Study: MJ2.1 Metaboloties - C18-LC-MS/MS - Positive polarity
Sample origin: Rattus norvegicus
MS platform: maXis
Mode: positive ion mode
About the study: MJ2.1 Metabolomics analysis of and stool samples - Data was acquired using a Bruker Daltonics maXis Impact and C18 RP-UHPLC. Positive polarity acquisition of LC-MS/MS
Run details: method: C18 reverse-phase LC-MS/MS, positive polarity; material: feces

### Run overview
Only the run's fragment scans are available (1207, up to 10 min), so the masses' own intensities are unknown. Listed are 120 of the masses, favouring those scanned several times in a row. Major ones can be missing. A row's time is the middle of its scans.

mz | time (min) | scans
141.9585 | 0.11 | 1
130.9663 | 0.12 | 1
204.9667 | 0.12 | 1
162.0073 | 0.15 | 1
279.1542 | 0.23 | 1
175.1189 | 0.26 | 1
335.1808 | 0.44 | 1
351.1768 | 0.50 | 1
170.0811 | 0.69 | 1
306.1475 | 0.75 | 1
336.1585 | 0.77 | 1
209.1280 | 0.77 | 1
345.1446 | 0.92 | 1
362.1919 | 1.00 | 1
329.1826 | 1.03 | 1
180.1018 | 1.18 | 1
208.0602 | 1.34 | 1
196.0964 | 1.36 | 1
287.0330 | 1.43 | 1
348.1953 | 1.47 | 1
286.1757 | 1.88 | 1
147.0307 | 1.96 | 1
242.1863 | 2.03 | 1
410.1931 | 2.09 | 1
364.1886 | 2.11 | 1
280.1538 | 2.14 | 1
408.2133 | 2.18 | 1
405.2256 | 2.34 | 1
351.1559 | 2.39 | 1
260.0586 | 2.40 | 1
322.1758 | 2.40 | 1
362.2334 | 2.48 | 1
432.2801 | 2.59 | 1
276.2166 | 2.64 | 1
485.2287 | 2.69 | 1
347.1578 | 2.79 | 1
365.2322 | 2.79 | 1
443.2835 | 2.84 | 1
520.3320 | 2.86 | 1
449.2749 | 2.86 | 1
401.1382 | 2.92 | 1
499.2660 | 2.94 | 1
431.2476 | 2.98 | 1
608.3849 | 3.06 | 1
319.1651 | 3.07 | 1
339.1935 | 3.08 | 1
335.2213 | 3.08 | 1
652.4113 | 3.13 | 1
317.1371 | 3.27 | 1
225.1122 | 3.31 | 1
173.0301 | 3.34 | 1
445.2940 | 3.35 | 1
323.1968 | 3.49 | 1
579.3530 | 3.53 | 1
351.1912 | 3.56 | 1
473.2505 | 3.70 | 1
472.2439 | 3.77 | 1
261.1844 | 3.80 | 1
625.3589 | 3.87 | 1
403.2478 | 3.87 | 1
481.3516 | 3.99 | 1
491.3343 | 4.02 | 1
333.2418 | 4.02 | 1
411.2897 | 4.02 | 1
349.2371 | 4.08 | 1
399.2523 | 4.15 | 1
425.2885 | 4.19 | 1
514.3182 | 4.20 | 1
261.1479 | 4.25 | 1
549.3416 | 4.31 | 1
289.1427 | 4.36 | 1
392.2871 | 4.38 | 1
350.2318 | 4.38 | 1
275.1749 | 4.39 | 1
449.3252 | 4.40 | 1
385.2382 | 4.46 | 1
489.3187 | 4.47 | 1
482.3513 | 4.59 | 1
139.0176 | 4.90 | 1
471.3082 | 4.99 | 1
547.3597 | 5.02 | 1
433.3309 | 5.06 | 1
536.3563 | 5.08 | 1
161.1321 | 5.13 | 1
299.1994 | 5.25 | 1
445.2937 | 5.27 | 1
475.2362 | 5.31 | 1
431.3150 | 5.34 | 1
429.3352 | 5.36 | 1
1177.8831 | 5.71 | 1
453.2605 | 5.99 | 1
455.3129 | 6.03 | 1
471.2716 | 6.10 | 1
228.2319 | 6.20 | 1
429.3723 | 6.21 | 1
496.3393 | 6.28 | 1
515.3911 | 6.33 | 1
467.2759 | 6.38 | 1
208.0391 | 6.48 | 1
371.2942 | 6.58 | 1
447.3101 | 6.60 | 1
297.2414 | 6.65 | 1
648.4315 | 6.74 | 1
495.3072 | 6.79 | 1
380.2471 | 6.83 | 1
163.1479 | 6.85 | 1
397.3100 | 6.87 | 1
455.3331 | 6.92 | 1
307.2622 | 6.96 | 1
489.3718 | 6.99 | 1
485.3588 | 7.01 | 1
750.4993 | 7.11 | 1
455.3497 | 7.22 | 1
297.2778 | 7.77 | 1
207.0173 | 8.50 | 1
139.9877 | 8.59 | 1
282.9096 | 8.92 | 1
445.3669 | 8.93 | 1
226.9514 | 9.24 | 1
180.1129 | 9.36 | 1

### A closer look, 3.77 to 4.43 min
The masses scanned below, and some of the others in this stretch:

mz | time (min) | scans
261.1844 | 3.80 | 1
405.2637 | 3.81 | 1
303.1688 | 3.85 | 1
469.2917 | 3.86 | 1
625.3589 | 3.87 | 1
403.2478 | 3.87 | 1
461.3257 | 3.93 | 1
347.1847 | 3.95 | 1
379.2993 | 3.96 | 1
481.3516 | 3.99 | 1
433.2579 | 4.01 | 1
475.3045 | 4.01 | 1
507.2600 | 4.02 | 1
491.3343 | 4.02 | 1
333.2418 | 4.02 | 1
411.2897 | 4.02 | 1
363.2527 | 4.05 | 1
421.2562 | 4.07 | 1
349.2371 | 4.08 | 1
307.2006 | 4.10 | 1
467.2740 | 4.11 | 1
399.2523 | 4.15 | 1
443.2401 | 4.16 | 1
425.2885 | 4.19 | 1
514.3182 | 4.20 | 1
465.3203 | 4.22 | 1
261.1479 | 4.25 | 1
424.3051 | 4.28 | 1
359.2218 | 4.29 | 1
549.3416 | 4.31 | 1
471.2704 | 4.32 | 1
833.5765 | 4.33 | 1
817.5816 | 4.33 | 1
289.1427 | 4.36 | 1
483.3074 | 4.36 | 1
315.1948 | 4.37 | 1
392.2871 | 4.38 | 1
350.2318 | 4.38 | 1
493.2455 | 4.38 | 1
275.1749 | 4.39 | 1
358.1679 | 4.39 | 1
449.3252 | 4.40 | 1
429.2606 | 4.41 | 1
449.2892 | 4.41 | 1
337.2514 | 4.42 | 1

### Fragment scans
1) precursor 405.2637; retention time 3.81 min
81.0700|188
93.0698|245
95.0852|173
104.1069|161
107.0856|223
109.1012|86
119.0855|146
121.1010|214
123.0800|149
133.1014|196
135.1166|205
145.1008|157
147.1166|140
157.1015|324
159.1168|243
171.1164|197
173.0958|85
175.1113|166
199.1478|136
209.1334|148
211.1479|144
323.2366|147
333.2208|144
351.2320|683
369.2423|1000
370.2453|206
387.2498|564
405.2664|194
Mass differences fit 2 H2O to 369.2423, 3 H2O to 351.2320. Peaks explained: 369.2423 C24H33O3+, 351.2320 C24H31O2+, 157.1015 C12H13+, 93.0698 C7H9+. C24H37O5+; most likely C24H36O5 as [M+H]+. No structure assigned. Estimated probability 0.82. Likely class: Steroids and steroid derivatives.
Ranked candidates for C24H36O5 [M+H]+: 12alpha-hydroxy-3,7-diketocholanic acid, CC(CCC(=O)O)C1CCC2C3C(=O)CC4CC(=O)CCC4(C)C3CC(O)C12C 15%; 3alpha,12alpha-Dihydroxy-6-oxo-5beta-chol-7-en-24-oic Acid, CC(CCC(=O)O)C1CCC2C3=CC(=O)C4CC(O)CCC4(C)C3CC(O)C21C 9%; 6,7-diketolithocholic acid, CC(CCC(=O)O)C1CCC2C3C(=O)C(=O)C4CC(O)CCC4(C)C3CCC12C 4%; 3alpha-Hydroxy-1,7-dioxo-5beta-cholan-24-oic Acid, CC(CCC(=O)O)C1CCC2C3C(=O)CC4CC(O)CC(=O)C4(C)C3CCC12C 4%; 2beta,3beta-Dihydroxy-6-oxo-5alpha-chol-7-en-24-oic acid, CC(CCC(=O)O)C1CCC2C3=CC(=O)C4CC(O)C(O)CC4(C)C3CCC21C 3%; none of these 65%

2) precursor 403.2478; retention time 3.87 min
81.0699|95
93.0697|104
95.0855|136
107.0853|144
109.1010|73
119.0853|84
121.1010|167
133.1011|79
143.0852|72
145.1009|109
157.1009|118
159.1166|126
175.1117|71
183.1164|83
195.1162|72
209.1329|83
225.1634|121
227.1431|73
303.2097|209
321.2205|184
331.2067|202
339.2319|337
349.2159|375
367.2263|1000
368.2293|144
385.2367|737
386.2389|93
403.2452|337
The precursor loses H2O (water) to 385.2367, H4O2 (two waters) to 367.2263. Formula C24H34O5, ion [M+H]+. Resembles Dehydrocholic acid (CC(CCC(=O)O)C1CCC2C3C(=O)CC4CC(=O)CCC4(C)C3CC(=O)C12C) but not peak for peak; possibly an isomer. (Lipids and lipid-like molecules / Steroids and steroid derivatives)

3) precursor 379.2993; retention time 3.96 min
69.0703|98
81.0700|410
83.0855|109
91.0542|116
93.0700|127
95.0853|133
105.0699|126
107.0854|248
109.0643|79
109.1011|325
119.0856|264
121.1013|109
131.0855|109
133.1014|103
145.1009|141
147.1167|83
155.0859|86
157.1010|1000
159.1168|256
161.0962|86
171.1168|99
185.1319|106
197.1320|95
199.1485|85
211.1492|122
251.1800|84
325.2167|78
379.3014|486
Composition C27H39O+; not identified further. Estimated probability 0.99. Likely class: Steroids and steroid derivatives.

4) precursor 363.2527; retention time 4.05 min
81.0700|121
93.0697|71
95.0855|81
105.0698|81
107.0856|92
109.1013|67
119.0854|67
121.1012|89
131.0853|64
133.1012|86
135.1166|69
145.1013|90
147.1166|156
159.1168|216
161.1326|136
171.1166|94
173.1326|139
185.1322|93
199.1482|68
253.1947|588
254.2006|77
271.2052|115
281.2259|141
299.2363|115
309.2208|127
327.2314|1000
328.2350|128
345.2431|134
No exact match. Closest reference: Muricholic acid, CC(CCC(=O)O)C1CCC2C3C(O)C(O)C4CC(O)CCC4(C)C3CCC12C ([M+H-H2O]+ 391.2843), shifted by -28.0313 (-C2H4). Ion formula C22H35O4+. The formula is firmer than the structure.

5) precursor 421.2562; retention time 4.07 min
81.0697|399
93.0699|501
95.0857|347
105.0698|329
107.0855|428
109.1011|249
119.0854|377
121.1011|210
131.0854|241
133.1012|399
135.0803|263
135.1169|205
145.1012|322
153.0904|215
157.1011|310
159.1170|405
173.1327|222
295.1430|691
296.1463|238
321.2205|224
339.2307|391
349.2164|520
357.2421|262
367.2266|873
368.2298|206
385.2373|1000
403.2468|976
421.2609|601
Assigned ions: 403.2468 C24H35O5+, 385.2373 C24H33O4+, 367.2266 C24H31O3+, 349.2164 C24H29O2+. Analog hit: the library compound | CC(CCC(=O)O)C1CCC2C3C(=O)C(O)C4CC(O)CCC4(C)C3CCC12C | [M+H]+ | delta +13.9793 | +O -H2. That gives C24H36O6 ([M+H]+). The scaffold is a hypothesis.

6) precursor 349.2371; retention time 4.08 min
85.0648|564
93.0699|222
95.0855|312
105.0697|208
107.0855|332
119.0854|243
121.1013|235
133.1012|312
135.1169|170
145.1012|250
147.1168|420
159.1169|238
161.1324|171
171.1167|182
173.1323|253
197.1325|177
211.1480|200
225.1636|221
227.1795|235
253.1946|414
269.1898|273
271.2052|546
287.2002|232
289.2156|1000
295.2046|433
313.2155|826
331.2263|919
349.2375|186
Assigned ions: 331.2263 C21H31O3+, 313.2155 C21H29O2+, 295.2046 C21H27O+, 289.2156 C19H29O2+, 271.2052 C19H27O+, 85.0648 C5H9O+. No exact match. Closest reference: Alfaxalone, CC(=O)C1CCC2C3CCC4CC(O)CCC4(C)C3C(=O)CC12C ([M+H]+ 333.2424), shifted by +15.9949 (+O). So [M+H]+ of C21H32O4. The formula is firmer than the structure.

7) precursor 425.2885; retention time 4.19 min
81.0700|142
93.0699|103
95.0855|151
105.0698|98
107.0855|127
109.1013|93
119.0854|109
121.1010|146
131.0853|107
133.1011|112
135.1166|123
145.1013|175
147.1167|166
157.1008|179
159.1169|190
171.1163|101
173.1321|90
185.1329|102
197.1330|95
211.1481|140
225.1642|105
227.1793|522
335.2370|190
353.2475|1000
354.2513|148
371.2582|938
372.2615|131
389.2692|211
Fragments: 371.2582 C24H35O3+, 353.2475 C24H33O2+, 227.1793 C17H23+. C24H41O6+; most likely C24H40O6 as [M+H]+. No structure assigned. Estimated probability 0.96. Likely class: Steroids and steroid derivatives.
Ranked candidates for C24H40O6 [M+H]+: CC(CCC(=O)O)C1CCC2C3C(O)C(O)C4CC(O)CCC4(C)C3CC(O)C12C 17%; CC(CCC(=O)O)C1(O)CCC2C3C(O)CC4CC(O)CCC4(C)C3CC(O)C21C 12%; CC(CCC(=O)O)C1C(O)CC2C3C(O)CC4CC(O)CCC4(C)C3CC(O)C21C 8%; 1beta-Hydroxycholic acid, CC(CCC(=O)O)C1CCC2C3C(O)CC4CC(O)CC(O)C4(C)C3CC(O)C12C 8%; none of these 55%

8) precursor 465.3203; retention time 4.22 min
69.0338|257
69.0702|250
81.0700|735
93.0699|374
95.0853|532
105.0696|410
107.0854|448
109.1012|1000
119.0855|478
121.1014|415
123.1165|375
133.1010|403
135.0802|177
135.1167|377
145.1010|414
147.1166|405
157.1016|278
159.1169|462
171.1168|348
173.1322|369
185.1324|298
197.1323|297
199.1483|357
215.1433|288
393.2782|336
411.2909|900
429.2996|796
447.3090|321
Peaks explained: 159.1169 C12H15+, 119.0855 C9H11+, 109.1012 C8H13+, 107.0854 C8H11+, 95.0853 C7H11+, 81.0700 C6H9+. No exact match. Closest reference: Gymnemagenin, CC1(C)CC2C3=CCC4C5(C)CCC(O)C(C)(CO)C5CCC4(C)C3(C)CC(O)C2(CO)C(O)C1O ([M+H]+ 507.3680), shifted by -42.0470 (-C3H6). So [M+H]+ of C27H44O6. The scaffold is a hypothesis.

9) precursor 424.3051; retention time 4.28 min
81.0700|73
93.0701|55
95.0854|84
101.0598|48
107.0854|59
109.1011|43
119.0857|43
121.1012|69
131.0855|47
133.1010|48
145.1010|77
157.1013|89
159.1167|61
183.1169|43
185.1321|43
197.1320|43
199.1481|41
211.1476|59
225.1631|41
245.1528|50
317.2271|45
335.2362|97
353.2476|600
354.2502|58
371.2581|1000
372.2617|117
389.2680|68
Assigned product ions: 371.2581 C24H35O3+, 353.2476 C24H33O2+. Level 3: C24H38O5 | [M+NH4]+ | 3-Dehydrocholic acid or isomer | CC(CCC(=O)O)C1CCC2C3C(O)CC4CC(=O)CCC4(C)C3CC(O)C12C. Class: Lipids and lipid-like molecules > Steroids and steroid derivatives.

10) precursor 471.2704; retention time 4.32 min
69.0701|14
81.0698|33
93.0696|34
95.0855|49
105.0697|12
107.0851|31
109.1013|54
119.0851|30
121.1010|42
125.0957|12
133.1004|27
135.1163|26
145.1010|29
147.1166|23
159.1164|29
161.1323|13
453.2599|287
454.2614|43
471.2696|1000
Assigned ions: 453.2599 C26H38NaO5+, 109.1013 C8H13+. C26H40NaO6+; most likely C26H40O6 as [M+Na]+. No structure assigned. Estimated probability 0.92.

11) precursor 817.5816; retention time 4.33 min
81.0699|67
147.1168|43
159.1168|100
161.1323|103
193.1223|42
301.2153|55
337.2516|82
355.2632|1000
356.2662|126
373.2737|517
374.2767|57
Peaks explained: 373.2737 C24H37O3+, 355.2632 C24H35O2+, 161.1323 C12H17+. Composition C48H81O10+; not identified further. Estimated probability 1.00. Likely class: Steroids and steroid derivatives.

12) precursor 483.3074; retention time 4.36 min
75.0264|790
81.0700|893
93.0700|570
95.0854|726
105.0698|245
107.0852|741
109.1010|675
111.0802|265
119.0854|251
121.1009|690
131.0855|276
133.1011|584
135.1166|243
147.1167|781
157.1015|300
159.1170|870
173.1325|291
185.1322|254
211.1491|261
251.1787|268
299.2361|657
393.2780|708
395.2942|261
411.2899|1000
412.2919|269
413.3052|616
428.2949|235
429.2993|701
Fragments with one fitting formula: 159.1170 C12H15+, 147.1167 C11H15+, 107.0852 C8H11+, 95.0854 C7H11+, 81.0700 C6H9+. Tentative formulas, best first: C28H44NaO5+ 0.12.

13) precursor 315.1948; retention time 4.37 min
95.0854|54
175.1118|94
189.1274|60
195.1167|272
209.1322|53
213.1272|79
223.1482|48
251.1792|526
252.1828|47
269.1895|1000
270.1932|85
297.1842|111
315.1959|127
Assigned product ions: 269.1895 C19H25O+, 251.1792 C19H23+. Composition C20H27O3+; not identified further. Estimated probability 1.00. Likely class: Prenol lipids.

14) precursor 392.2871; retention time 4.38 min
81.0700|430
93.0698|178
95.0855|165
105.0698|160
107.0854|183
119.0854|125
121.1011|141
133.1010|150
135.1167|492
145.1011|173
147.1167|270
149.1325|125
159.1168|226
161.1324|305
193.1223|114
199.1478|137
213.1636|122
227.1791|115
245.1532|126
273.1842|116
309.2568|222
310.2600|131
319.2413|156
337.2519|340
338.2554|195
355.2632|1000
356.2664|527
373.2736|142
Mass differences fit 2 H2O to 356.2664, 3 H2O to 338.2554. C24H39O4+; most likely C24H38O4 as [M+H]+. No structure assigned. Estimated probability 0.71. Likely class: Steroids and steroid derivatives. What was isolated is the M+1 isotope of that ion.

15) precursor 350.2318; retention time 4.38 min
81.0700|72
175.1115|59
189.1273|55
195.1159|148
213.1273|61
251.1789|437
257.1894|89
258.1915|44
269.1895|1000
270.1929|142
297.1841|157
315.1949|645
C20H32NO4+; most likely C20H28O4 as [M+NH4]+. No structure assigned. Estimated probability 0.98.

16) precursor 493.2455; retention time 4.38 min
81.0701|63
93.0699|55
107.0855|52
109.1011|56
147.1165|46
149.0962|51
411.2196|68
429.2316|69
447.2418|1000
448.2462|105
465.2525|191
Mass differences fit CO to 465.2525, CH2O2 to 447.2418. Fragments with one fitting formula: 149.0962 C10H13O+, 109.1011 C8H13+, 107.0855 C8H11+, 93.0699 C7H9+, 81.0701 C6H9+. Tentative formulas, best first: C30H34N2NaO3+ 0.08.

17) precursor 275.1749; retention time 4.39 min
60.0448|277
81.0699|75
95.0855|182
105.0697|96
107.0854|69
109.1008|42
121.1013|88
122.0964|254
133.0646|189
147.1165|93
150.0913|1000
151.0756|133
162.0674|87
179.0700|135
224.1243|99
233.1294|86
Tentative formulas, best first: C16H23N2O2+ 0.55. If right, neutral C16H22N2O2, [M+H]+. If C16H23N2O2+: assigned product ions: 150.0913 C9H12NO+, 60.0448 C2H6NO+.

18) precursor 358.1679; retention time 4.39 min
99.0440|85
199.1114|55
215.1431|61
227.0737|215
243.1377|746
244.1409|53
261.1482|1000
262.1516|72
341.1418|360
Composition C17H28NO5S+; not identified further. Estimated probability 0.97.

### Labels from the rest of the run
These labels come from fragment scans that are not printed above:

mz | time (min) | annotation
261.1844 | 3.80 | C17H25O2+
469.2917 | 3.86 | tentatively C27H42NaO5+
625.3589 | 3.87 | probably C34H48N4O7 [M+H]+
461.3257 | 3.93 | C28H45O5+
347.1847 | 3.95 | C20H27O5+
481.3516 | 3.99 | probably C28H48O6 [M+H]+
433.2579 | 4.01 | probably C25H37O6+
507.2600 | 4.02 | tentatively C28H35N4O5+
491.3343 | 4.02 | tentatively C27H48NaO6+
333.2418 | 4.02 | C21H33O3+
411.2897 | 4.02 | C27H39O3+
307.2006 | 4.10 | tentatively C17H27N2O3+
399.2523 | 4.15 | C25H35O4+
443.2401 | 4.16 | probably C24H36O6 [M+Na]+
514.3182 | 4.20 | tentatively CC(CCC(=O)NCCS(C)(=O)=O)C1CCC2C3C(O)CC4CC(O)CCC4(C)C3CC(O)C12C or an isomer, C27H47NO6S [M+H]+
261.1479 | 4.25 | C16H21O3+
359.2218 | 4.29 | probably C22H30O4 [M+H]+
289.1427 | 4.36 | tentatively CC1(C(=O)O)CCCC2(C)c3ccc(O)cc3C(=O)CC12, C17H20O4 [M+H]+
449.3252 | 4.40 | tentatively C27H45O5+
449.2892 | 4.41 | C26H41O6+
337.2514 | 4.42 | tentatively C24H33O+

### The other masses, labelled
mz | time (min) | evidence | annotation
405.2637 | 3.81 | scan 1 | probably C24H36O5 [M+H]+
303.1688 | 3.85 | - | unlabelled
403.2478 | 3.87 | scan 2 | tentatively Dehydrocholic acid or an isomer, C24H34O5 [M+H]+
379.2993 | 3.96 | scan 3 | C27H39O+
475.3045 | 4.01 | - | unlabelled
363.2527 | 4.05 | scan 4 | C22H35O4+
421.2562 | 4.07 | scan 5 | probably C24H36O6 [M+H]+
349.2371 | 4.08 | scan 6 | probably C21H32O4 [M+H]+
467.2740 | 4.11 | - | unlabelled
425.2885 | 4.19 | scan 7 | probably C24H40O6 [M+H]+
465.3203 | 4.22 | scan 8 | probably C27H44O6 [M+H]+
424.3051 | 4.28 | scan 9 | tentatively 3-Dehydrocholic acid or an isomer, C24H38O5 [M+NH4]+
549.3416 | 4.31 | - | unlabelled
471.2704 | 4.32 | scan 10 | probably C26H40O6 [M+Na]+
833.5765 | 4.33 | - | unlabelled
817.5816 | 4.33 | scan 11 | C48H81O10+
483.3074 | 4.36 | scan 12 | unlabelled
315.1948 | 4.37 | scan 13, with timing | probably [M+H-H2O]+ of the molecule that gives 350.2318 (C20H28O4)
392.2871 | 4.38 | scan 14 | perhaps an isotope peak of C24H39O4+
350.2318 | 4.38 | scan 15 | probably C20H28O4 [M+NH4]+
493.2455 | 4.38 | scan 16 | unlabelled
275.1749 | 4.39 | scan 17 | unlabelled
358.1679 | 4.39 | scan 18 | C17H28NO5S+
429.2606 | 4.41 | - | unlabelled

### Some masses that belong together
- At 4.38 min, 2 masses probably come from one molecule, C20H28O4: 350.2318 [M+NH4]+ and 315.1948 [M+H-H2O]+.